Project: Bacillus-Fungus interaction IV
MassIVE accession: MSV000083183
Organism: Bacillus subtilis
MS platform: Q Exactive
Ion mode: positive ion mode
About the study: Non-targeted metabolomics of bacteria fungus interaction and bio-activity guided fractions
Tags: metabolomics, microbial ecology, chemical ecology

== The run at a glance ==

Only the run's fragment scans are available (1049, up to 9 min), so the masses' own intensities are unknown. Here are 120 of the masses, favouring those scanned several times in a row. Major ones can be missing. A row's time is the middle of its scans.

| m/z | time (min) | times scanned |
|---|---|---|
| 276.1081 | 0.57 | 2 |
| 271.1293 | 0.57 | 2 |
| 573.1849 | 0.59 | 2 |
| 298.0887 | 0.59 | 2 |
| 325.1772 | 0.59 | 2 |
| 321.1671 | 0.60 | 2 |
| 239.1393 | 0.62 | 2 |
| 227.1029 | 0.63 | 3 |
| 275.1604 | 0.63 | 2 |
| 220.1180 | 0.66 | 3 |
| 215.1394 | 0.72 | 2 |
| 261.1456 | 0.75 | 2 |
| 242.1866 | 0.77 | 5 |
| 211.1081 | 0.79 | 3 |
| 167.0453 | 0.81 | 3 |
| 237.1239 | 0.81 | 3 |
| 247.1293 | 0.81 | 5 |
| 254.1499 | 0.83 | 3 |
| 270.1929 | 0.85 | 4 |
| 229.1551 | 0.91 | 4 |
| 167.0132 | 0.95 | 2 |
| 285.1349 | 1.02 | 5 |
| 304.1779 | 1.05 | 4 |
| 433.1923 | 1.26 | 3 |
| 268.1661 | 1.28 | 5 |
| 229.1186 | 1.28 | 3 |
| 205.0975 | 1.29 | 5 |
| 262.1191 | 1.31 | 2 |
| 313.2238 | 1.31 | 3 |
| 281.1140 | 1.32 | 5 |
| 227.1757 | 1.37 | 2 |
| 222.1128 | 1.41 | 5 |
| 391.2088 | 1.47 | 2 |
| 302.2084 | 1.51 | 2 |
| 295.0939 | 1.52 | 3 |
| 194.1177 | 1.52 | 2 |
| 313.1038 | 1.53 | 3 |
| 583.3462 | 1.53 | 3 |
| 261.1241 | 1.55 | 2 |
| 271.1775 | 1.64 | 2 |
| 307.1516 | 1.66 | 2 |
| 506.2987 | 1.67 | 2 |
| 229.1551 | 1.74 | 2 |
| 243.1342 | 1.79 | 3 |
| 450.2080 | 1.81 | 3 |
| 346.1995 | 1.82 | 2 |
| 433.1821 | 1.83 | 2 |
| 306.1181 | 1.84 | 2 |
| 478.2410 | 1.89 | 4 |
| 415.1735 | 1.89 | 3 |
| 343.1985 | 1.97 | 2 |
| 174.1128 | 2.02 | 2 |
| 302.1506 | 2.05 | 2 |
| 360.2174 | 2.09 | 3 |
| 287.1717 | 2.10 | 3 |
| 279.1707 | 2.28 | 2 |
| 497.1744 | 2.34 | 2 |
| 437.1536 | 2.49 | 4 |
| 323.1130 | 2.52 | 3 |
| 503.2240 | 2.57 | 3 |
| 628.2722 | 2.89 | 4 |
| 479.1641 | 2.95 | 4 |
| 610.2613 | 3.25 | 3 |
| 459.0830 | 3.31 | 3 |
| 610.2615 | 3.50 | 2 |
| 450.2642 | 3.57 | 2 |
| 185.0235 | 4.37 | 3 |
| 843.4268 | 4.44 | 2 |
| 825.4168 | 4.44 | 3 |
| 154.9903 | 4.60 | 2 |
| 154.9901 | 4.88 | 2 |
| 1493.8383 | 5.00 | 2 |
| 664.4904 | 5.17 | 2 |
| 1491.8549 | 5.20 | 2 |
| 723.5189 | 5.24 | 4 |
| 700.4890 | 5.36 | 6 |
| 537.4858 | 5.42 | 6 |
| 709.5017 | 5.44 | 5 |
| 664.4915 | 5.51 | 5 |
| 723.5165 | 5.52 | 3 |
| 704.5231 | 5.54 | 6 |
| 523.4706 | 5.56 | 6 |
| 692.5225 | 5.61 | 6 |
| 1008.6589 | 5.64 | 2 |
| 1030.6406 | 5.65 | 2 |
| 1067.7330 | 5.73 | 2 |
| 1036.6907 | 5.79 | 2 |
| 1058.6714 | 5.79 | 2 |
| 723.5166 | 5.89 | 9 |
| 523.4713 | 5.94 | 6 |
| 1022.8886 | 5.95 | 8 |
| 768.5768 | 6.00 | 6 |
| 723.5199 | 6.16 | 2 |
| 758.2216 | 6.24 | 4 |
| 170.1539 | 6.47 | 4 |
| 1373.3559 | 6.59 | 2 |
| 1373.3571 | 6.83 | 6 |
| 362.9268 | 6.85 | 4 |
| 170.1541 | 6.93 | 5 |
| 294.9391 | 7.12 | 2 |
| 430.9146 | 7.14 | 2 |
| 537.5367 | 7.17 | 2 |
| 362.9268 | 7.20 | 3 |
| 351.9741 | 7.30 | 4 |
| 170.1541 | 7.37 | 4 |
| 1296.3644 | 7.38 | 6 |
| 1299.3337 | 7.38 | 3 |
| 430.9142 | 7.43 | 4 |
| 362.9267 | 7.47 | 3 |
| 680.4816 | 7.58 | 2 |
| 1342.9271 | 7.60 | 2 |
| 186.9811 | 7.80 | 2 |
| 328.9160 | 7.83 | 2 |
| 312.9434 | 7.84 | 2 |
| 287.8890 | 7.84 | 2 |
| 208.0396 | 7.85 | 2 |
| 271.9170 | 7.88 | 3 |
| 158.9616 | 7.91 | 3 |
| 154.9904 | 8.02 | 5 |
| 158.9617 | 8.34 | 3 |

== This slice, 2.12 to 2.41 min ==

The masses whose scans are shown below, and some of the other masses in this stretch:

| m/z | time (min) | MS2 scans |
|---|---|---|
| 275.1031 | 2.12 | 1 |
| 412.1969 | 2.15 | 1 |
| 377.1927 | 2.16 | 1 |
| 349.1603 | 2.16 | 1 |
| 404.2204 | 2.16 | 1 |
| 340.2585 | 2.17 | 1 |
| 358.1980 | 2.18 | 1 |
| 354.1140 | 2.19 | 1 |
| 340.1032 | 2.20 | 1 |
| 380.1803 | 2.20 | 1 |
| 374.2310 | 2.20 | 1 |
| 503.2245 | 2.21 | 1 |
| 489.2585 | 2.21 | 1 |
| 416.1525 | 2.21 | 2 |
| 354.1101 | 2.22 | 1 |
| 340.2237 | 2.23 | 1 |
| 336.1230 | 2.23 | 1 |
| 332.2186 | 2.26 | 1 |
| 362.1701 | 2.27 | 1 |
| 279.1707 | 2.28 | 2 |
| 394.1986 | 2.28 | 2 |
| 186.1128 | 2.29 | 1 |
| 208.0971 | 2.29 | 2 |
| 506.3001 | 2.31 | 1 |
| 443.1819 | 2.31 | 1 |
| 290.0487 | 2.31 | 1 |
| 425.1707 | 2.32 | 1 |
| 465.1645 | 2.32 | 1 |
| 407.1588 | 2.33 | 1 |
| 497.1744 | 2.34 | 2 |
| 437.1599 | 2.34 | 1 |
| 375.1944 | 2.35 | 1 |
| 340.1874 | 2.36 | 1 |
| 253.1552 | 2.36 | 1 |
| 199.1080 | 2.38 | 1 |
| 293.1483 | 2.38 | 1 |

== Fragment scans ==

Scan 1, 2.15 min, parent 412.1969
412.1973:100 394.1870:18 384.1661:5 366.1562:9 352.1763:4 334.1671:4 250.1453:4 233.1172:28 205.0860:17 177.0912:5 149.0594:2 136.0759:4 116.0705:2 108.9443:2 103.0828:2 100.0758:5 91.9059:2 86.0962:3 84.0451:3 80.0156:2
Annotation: Formula C20H29NO8 ([M+H]+), rings plus double bonds: 7. No structure assigned.
Peak formulas, by exact mass:
  m/z 84.0451 C4H6NO+
  m/z 86.0962 C5H12N+
  m/z 100.0758 C5H10NO+
  m/z 116.0705 C5H10NO2+
  m/z 136.0759 C8H10NO+
  m/z 149.0594 C9H9O2+
  m/z 177.0912 C11H13O2+
  m/z 205.0860 C12H13O3+
  m/z 233.1172 C14H17O3+
  m/z 352.1763 C18H26NO6+ (C2H4O2 lost)
  m/z 366.1562 C18H24NO7+ (C2H6O lost)
  m/z 384.1661 C18H26NO8+ (C2H4 lost)
  m/z 394.1870 C20H28NO7+ (H2O lost)
  m/z 412.1973 C20H30NO8+ (precursor)

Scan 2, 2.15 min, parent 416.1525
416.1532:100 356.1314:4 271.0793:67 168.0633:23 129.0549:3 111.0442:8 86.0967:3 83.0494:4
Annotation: Low-mass fragments fit 129.0549 C6H9O3+, 111.0442 C6H7O2+, 83.0494 C5H7O+.

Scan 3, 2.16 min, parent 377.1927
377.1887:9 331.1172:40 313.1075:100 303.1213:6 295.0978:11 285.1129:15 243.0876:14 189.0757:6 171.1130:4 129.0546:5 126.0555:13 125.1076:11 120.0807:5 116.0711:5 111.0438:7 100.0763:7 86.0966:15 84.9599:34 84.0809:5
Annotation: Low-mass fragments fit 129.0546 C6H9O3+, 126.0555 C6H8NO2+, 125.1076 C7H13N2+, 100.0763 C5H10NO+, 86.0966 C5H12N+, 84.0809 C5H10N+.

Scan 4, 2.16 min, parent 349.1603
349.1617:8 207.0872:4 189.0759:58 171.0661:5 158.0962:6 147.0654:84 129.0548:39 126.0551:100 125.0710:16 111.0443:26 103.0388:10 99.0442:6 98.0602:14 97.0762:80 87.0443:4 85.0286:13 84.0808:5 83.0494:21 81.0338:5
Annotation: Formula candidates: C14H25N2O8+ 0.54. The first would be C14H24N2O8 as [M+H]+. Assuming C14H25N2O8+: assigned ions: 207.0872 C8H15O6+, 189.0759 C8H13O5+, 171.0661 C8H11O4+, 158.0962 C11H12N+, 147.0654 C6H11O4+, 129.0548 C6H9O3+, 126.0551 C6H8NO2+, 125.0710 C6H9N2O+, 111.0443 C6H7O2+, 103.0388 C4H7O3+, 99.0442 C5H7O2+, 98.0602 C5H8NO+, 97.0762 C5H9N2+, 87.0443 C4H7O2+, 85.0286 C4H5O2+, 84.0808 C5H10N+, 83.0494 C5H7O+, 81.0338 C5H5O+.

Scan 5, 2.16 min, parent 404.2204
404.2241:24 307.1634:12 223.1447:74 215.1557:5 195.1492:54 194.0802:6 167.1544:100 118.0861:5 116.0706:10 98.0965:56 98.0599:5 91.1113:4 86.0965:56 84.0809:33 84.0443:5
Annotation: Low-mass fragments fit 167.1544 C10H19N2+, 116.0706 C5H10NO2+, 98.0965 C6H12N+, 86.0965 C5H12N+, 84.0809 C5H10N+.

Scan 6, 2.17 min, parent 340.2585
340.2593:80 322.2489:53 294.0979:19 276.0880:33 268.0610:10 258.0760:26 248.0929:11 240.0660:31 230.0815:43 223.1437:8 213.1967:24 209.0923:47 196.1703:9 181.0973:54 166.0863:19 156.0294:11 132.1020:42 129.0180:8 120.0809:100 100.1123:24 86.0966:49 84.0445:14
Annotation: Formula candidates: C18H34N3O3+ 0.65. The first would be C18H33N3O3 as [M+H]+. Assuming C18H34N3O3+: assigned product ions: 322.2489 C18H32N3O2+, 223.1437 C12H19N2O2+, 213.1967 C12H25N2O+, 196.1703 C12H22NO+, 181.0973 C9H13N2O2+, 166.0863 C9H12NO2+, 132.1020 C6H14NO2+, 120.0809 C8H10N+, 100.1123 C6H14N+, 86.0966 C5H12N+, 84.0445 C4H6NO+. Mass differences fit H2O to 322.2489.

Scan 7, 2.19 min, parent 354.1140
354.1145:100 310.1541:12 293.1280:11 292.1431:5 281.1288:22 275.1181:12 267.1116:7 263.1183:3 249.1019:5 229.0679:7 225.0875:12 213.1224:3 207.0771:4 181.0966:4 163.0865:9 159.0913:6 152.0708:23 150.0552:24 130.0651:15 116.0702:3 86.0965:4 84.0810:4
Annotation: Low-mass fragments fit 152.0708 C8H10NO2+, 130.0651 C9H8N+, 116.0702 C5H10NO2+, 86.0965 C5H12N+, 84.0810 C5H10N+.

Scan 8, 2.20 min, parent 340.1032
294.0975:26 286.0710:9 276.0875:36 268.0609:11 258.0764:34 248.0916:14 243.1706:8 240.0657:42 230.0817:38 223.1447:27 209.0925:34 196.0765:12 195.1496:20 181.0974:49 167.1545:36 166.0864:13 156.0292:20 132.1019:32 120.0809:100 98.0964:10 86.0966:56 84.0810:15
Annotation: C15H18NO8+; most likely C15H17NO8 as [M+H]+. No structure assigned. Estimated probability 1.00. Class: Carboxylic acids and derivatives.
Possible structures for C15H17NO8 [M+H]+ (probability):
  0.20 O=C(O)CC(O)(CC(=O)O)C(=O)NC(Cc1ccccc1)C(=O)O
  0.17 O=C(O)CC(O)(CC(=O)NC(Cc1ccccc1)C(=O)O)C(=O)O
  0.63 not listed
Peak formulas, by exact mass:
  m/z 84.0810 C5H10N+
  m/z 86.0966 C5H12N+
  m/z 98.0964 C6H12N+
  m/z 120.0809 C8H10N+
  m/z 156.0292 C6H6NO4+
  m/z 166.0864 C9H12NO2+
  m/z 196.0765 C13H10NO+
  m/z 230.0817 C13H12NO3+
  m/z 240.0657 C14H10NO3+
  m/z 248.0916 C13H14NO4+ (C2H4O4 lost)
  m/z 258.0764 C14H12NO4+
  m/z 268.0609 C15H10NO4+
  m/z 276.0875 C14H14NO5+ (CH2O2 + H2O lost)
  m/z 286.0710 C15H12NO5+ (3 H2O lost)
  m/z 294.0975 C14H16NO6+ (CH2O2 lost)

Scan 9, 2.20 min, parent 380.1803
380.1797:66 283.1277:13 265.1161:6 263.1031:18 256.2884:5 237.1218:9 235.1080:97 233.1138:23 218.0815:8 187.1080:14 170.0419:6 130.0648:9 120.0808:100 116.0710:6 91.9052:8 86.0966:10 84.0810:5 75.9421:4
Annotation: C16H27N3NaO6+; most likely C16H27N3O6 as [M+Na]+. No structure assigned. This ion alone may not settle the call. Estimated probability 0.92.
Peak formulas, by exact mass:
  m/z 84.0810 C5H10N+
  m/z 86.0966 C5H12N+
  m/z 116.0710 C5H10NO2+
  m/z 120.0808 C8H10N+
  m/z 130.0648 C9H8N+
  m/z 187.1080 C8H15N2O3+
  m/z 233.1138 C9H17N2O5+
  m/z 235.1080 C12H15N2O3+
  m/z 237.1218 C10H18N2NaO3+
  m/z 263.1031 C13H15N2O4+
  m/z 265.1161 C11H18N2NaO4+
  m/z 283.1277 C11H20N2NaO5+ (C5H7NO lost)
  m/z 380.1797 C16H27N3NaO6+ (precursor)

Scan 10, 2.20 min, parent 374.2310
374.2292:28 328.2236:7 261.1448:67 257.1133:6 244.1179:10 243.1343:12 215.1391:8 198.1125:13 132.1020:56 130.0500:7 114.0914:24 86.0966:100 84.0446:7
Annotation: C17H32N3O6+; most likely C17H31N3O6 as [M+H]+. No structure assigned. Estimated probability 0.98.
Possible structures for C17H31N3O6 [M+H]+ (probability):
  0.09 CC(C)CC(N)C(=O)NC(CCC(=O)NC(CC(C)C)C(=O)O)C(=O)O (in silico)
  0.03 CCC(C)C(N)C(=O)NC(CCC(=O)NC(CC(C)C)C(=O)O)C(=O)O (in silico)
  0.88 not listed
Peak formulas, by exact mass:
  m/z 84.0446 C4H6NO+
  m/z 86.0966 C5H12N+
  m/z 114.0914 C6H12NO+
  m/z 130.0500 C5H8NO3+
  m/z 132.1020 C6H14NO2+
  m/z 198.1125 C10H16NO3+
  m/z 215.1391 C10H19N2O3+
  m/z 243.1343 C11H19N2O4+
  m/z 244.1179 C11H18NO5+
  m/z 257.1133 C11H17N2O5+
  m/z 261.1448 C11H21N2O5+
  m/z 328.2236 C16H30N3O4+ (CH2O2 lost)
  m/z 374.2292 C17H32N3O6+ (precursor)

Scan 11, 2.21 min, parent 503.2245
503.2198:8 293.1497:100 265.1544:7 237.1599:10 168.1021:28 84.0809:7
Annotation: Formula candidates: C22H35N2O11+ 0.89. The first would be C22H34N2O11 as [M+H]+. Assuming C22H35N2O11+: fragments: 293.1497 C15H21N2O4+, 265.1544 C14H21N2O3+, 237.1599 C13H21N2O2+, 168.1021 C9H14NO2+, 84.0809 C5H10N+.

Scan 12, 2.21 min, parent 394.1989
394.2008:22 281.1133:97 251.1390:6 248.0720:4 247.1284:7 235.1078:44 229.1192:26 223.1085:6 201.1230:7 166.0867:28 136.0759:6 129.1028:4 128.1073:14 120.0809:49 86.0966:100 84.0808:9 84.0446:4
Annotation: [M+H]+ of C19H27N3O6; a weak lead is Leu-Asp-Phe, CC(C)CC(N)C(=O)NC(CC(=O)O)C(=O)NC(Cc1ccccc1)C(=O)O or something close to it. Estimated probability 0.51.
Peak formulas, by exact mass:
  m/z 84.0446 C4H6NO+
  m/z 84.0808 C5H10N+
  m/z 86.0966 C5H12N+
  m/z 120.0809 C8H10N+
  m/z 128.1073 C7H14NO+
  m/z 129.1028 C6H13N2O+
  m/z 136.0759 C8H10NO+
  m/z 166.0867 C9H12NO2+
  m/z 201.1230 C9H17N2O3+
  m/z 223.1085 C11H15N2O3+
  m/z 229.1192 C10H17N2O4+
  m/z 235.1078 C12H15N2O3+
  m/z 247.1284 C10H19N2O5+
  m/z 251.1390 C13H19N2O3+
  m/z 281.1133 C13H17N2O5+
  m/z 394.2008 C19H28N3O6+ (precursor)

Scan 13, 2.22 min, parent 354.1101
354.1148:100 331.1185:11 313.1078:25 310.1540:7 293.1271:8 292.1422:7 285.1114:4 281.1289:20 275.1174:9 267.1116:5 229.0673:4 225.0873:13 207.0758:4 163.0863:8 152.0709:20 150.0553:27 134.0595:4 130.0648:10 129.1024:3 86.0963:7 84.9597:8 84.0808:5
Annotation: Reads as metal adduct ion. Estimated probability 0.51.

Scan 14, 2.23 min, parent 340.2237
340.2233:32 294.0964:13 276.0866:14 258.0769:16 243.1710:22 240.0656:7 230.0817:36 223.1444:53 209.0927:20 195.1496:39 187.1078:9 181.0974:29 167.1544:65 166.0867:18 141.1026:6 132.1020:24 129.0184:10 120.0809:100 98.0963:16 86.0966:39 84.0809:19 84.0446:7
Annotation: C17H30N3O4+; most likely C17H29N3O4 as [M+H]+. No structure assigned. Estimated probability 0.82.
Peak formulas, by exact mass:
  m/z 84.0446 C4H6NO+
  m/z 84.0809 C5H10N+
  m/z 86.0966 C5H12N+
  m/z 98.0963 C6H12N+
  m/z 120.0809 C8H10N+
  m/z 129.0184 C5H5O4+
  m/z 132.1020 C6H14NO2+
  m/z 141.1026 C7H13N2O+
  m/z 166.0867 C9H12NO2+
  m/z 167.1544 C10H19N2+
  m/z 181.0974 C9H13N2O2+
  m/z 187.1078 C8H15N2O3+
  m/z 195.1496 C11H19N2O+
  m/z 209.0927 C10H13N2O3+
  m/z 223.1444 C12H19N2O2+
  m/z 243.1710 C12H23N2O3+ (C5H7NO lost)
  m/z 340.2233 C17H30N3O4+ (precursor)

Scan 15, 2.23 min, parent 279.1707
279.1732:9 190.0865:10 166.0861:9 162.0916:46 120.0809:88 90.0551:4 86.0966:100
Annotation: [M+H]+ of C15H22N2O3; a weak lead is H-Leu-Phe-OH, CC(C)CC(N)C(=O)NC(Cc1ccccc1)C(=O)O or something close to it. Estimated probability 0.51.
Peak formulas, by exact mass:
  m/z 86.0966 C5H12N+
  m/z 90.0551 C3H8NO2+
  m/z 120.0809 C8H10N+
  m/z 162.0916 C10H12NO+
  m/z 166.0861 C9H12NO2+
  m/z 190.0865 C11H12NO2+ (C4H11NO lost)
  m/z 279.1732 C15H23N2O3+ (precursor)

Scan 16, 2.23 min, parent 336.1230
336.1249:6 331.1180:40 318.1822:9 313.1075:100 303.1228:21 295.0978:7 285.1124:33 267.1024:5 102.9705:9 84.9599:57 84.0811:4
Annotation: Likely calcium adduct ion: CaC14H22N3O4+. Estimated probability 0.66.

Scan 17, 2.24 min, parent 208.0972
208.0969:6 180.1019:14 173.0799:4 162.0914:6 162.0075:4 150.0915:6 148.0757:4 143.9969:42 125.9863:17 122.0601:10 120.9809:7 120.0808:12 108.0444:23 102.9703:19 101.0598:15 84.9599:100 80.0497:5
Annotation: Likely calcium adduct ion: CaC5H18N3O3+. Estimated probability 0.67.

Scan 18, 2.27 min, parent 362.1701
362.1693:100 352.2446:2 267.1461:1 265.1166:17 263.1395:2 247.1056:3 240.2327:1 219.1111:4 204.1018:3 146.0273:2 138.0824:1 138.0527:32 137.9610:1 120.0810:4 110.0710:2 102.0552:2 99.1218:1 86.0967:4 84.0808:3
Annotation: C16H25N3NaO5+; most likely C16H25N3O5 as [M+Na]+. No structure assigned. Estimated probability 0.94.
Possible structures for C16H25N3O5 [M+Na]+ (probability):
  0.29 CCC(C)C(NC(=O)C1CCC(=O)N1)C(=O)N1CCCC1C(=O)O
  0.26 CC(C)CC(NC(=O)C1CCC(=O)N1)C(=O)N1CCCC1C(=O)O
  0.45 not listed
Peak formulas, by exact mass:
  m/z 84.0808 C5H10N+
  m/z 86.0967 C5H12N+
  m/z 102.0552 C4H8NO2+
  m/z 110.0710 C5H8N3+
  m/z 120.0810 C8H10N+
  m/z 138.0527 C5H9NNaO2+
  m/z 204.1018 C12H14NO2+
  m/z 219.1111 C10H16N2NaO2+
  m/z 247.1056 C11H16N2NaO3+
  m/z 263.1395 C14H19N2O3+ (C2H6NNaO2 lost)
  m/z 265.1166 C11H18N2NaO4+ (C5H7NO lost)
  m/z 267.1461 C15H20N2NaO+ (CH5NO4 lost)
  m/z 362.1693 C16H25N3NaO5+ (precursor)

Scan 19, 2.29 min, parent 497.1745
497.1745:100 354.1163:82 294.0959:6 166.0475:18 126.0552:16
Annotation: C20H30N2NaO11+; most likely C20H30N2O11 as [M+Na]+. No structure assigned. Estimated probability 0.83.
Peak formulas, by exact mass:
  m/z 126.0552 C6H8NO2+
  m/z 166.0475 C6H9NNaO3+
  m/z 294.0959 C12H17NNaO6+
  m/z 354.1163 C14H21NNaO8+
  m/z 497.1745 C20H30N2NaO11+ (precursor)

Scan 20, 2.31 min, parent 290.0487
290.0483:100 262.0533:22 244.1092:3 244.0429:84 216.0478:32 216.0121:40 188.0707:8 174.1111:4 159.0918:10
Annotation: C14H12NO4S+; most likely C14H11NO4S as [M+H]+. No structure assigned. Estimated probability 0.76.
Peak formulas, by exact mass:
  m/z 188.0707 C11H10NO2+
  m/z 216.0121 C11H6NO2S+ (C3H6O2 lost)
  m/z 216.0478 C12H10NOS+ (C2H2O3 lost)
  m/z 244.0429 C13H10NO2S+ (CH2O2 lost)
  m/z 262.0533 C13H12NO3S+ (CO lost)
  m/z 290.0483 C14H12NO4S+ (precursor)

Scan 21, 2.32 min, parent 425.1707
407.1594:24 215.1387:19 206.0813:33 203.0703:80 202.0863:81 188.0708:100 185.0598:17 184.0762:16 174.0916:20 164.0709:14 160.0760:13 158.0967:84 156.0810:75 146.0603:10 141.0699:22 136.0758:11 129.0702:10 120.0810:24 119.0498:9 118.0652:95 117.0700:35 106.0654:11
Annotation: C23H25N2O6+; most likely C23H24N2O6 as [M+H]+. No structure assigned. Estimated probability 0.75.
Peak formulas, by exact mass:
  m/z 106.0654 C7H8N+
  m/z 117.0700 C9H9+
  m/z 118.0652 C8H8N+
  m/z 119.0498 C8H7O+
  m/z 120.0810 C8H10N+
  m/z 129.0702 C10H9+
  m/z 136.0758 C8H10NO+
  m/z 141.0699 C11H9+
  m/z 146.0603 C9H8NO+
  m/z 156.0810 C11H10N+
  m/z 158.0967 C11H12N+
  m/z 160.0760 C10H10NO+
  m/z 164.0709 C9H10NO2+
  m/z 174.0916 C11H12NO+
  m/z 184.0762 C12H10NO+
  m/z 185.0598 C12H9O2+
  m/z 188.0708 C11H10NO2+
  m/z 202.0863 C12H12NO2+
  m/z 203.0703 C12H11O3+
  m/z 206.0813 C11H12NO3+
  m/z 407.1594 C23H23N2O5+ (H2O lost)

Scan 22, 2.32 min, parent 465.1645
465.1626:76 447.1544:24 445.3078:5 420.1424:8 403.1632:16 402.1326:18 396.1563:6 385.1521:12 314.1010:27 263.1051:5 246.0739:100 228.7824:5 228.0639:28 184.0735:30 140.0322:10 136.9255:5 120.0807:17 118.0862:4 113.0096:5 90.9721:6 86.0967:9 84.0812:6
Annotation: Formula candidates: C23H26N2NaO7+ 0.43. Mass differences fit H2O to 447.1544. Low-mass fragments fit 120.0807 C8H10N+, 86.0967 C5H12N+, 84.0812 C5H10N+.

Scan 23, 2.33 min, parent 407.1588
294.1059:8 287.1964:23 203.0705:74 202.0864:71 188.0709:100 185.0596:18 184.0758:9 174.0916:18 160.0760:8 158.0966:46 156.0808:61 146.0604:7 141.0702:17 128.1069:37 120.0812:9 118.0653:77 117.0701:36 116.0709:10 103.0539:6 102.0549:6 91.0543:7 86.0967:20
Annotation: Appears at about the same time as scan 21, and together they fit one molecule, C23H24N2O6, as [M+H]+ there and [M+H-H2O]+ here. The ion is then C23H23N2O5+.
Peak formulas, by exact mass:
  m/z 86.0967 C5H12N+
  m/z 91.0543 C7H7+
  m/z 102.0549 C4H8NO2+
  m/z 103.0539 C8H7+
  m/z 116.0709 C5H10NO2+
  m/z 117.0701 C9H9+
  m/z 118.0653 C8H8N+
  m/z 120.0812 C8H10N+
  m/z 128.1069 C7H14NO+
  m/z 141.0702 C11H9+
  m/z 146.0604 C9H8NO+
  m/z 156.0808 C11H10N+
  m/z 158.0966 C11H12N+
  m/z 160.0760 C10H10NO+
  m/z 174.0916 C11H12NO+
  m/z 184.0758 C12H10NO+
  m/z 185.0596 C12H9O2+
  m/z 188.0709 C11H10NO2+
  m/z 202.0864 C12H12NO2+
  m/z 203.0705 C12H11O3+

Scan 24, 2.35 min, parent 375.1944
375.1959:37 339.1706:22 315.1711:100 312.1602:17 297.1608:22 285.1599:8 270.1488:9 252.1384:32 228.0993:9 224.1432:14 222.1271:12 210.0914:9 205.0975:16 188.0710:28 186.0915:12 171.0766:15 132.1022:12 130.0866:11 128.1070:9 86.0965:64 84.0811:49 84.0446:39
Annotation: Low-mass fragments fit 171.0766 C7H11N2O3+, 132.1022 C6H14NO2+, 130.0866 C6H12NO2+, 128.1070 C7H14NO+, 86.0965 C5H12N+, 84.0811 C5H10N+, 84.0446 C4H6NO+.

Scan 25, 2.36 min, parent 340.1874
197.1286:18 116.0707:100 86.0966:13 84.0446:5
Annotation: Comes out with scan 18, and together they fit one molecule, C16H25N3O5, as [M+Na]+ there and [M+H]+ here. [M+H]+ of C16H25N3O5; a weak lead is CCC(C)C(NC(=O)C1CCC(=O)N1)C(=O)N1CCCC1C(=O)O or something close to it. Estimated probability 0.60.
Peak formulas, by exact mass:
  m/z 84.0446 C4H6NO+
  m/z 86.0966 C5H12N+
  m/z 116.0707 C5H10NO2+
  m/z 197.1286 C10H17N2O2+

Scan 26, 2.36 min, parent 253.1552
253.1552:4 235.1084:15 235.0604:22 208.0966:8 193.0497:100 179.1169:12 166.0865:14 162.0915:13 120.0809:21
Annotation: Composition C13H21N2O3+; not identified further. This scan alone may not settle the call. Much of the strong signal is not assigned to this ion.

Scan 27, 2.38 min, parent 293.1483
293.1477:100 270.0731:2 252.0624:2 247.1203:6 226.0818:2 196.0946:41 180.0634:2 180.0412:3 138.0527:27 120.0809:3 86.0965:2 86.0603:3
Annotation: Tentative composition C13H22N2NaO4+. This ion alone may not settle the call. Estimated probability 0.64.
Peak formulas, by exact mass:
  m/z 86.0603 C4H8NO+
  m/z 86.0965 C5H12N+
  m/z 120.0809 C8H10N+
  m/z 138.0527 C5H9NNaO2+
  m/z 180.0634 C7H11NNaO3+
  m/z 196.0946 C8H15NNaO3+ (C5H7NO lost)
  m/z 293.1477 C13H22N2NaO4+ (precursor)

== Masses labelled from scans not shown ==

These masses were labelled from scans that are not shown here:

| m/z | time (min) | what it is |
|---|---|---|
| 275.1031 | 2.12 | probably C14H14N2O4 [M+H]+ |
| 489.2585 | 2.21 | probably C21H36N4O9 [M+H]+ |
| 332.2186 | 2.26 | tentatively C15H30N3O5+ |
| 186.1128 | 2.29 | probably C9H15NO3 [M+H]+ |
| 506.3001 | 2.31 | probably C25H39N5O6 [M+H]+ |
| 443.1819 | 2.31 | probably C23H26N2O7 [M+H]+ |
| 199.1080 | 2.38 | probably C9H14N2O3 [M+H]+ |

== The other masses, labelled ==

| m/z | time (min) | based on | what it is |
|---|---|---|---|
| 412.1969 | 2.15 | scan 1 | probably C20H29NO8 [M+H]+ |
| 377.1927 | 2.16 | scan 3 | unknown |
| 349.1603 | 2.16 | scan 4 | unknown |
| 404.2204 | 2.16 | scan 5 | unknown |
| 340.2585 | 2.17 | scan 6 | unknown |
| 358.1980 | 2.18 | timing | probably [M+H]+ of the molecule that gives 380.1803 (C16H27N3O6) |
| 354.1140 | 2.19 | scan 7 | unknown |
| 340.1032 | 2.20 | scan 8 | probably C15H17NO8 [M+H]+ |
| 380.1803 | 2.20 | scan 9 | probably C16H27N3O6 [M+Na]+ |
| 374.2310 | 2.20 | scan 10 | probably C17H31N3O6 [M+H]+ |
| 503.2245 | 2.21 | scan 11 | unknown |
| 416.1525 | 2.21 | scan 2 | unknown |
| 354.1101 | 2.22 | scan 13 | probably a metal adduct ion |
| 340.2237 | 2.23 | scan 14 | probably C17H29N3O4 [M+H]+ |
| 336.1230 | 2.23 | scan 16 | probably a calcium adduct ion |
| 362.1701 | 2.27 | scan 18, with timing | probably [M+Na]+ of the molecule that gives 340.1874 (tentatively CCC(C)C(NC(=O)C1CCC(=O)N1)C(=O)N1CCCC1C(=O)O or an isomer) |
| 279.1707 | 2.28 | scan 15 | tentatively H-Leu-Phe-OH or an isomer, C15H22N2O3 [M+H]+ |
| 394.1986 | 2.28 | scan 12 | tentatively Leu-Asp-Phe or an isomer, C19H27N3O6 [M+H]+ |
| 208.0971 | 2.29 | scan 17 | probably a calcium adduct ion |
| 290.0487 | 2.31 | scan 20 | probably C14H11NO4S [M+H]+ |
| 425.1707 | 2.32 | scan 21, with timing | probably [M+H-H2O]+ of the molecule that gives 443.1819 (C23H26N2O7) |
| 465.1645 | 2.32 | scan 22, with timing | probably [M+Na]+ of the molecule that gives 443.1819 (C23H26N2O7) |
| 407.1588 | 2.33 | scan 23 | tentatively C23H23N2O5+ |
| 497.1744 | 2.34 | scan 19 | probably C20H30N2O11 [M+Na]+ |
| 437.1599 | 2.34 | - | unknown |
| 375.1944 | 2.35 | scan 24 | unknown |
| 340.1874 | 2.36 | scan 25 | tentatively CCC(C)C(NC(=O)C1CCC(=O)N1)C(=O)N1CCCC1C(=O)O or an isomer, C16H25N3O5 [M+H]+ |
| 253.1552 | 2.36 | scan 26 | probably C13H21N2O3+ (the spectrum may be mixed) |
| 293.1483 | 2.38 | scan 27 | tentatively C13H22N2NaO4+ |

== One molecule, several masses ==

- At 2.20 min, 2 masses probably come from one molecule, C16H27N3O6: 380.1803 [M+Na]+ and 358.1980 [M+H]+.
- At 2.31 min, 3 masses probably come from one molecule, C23H26N2O7: 443.1819 [M+H]+, 465.1645 [M+Na]+ and 425.1707 [M+H-H2O]+.
- At 2.36 min, 2 masses probably come from one molecule, tentatively CCC(C)C(NC(=O)C1CCC(=O)N1)C(=O)N1CCCC1C(=O)O or an isomer (C16H25N3O5): 340.1874 [M+H]+ and 362.1701 [M+Na]+.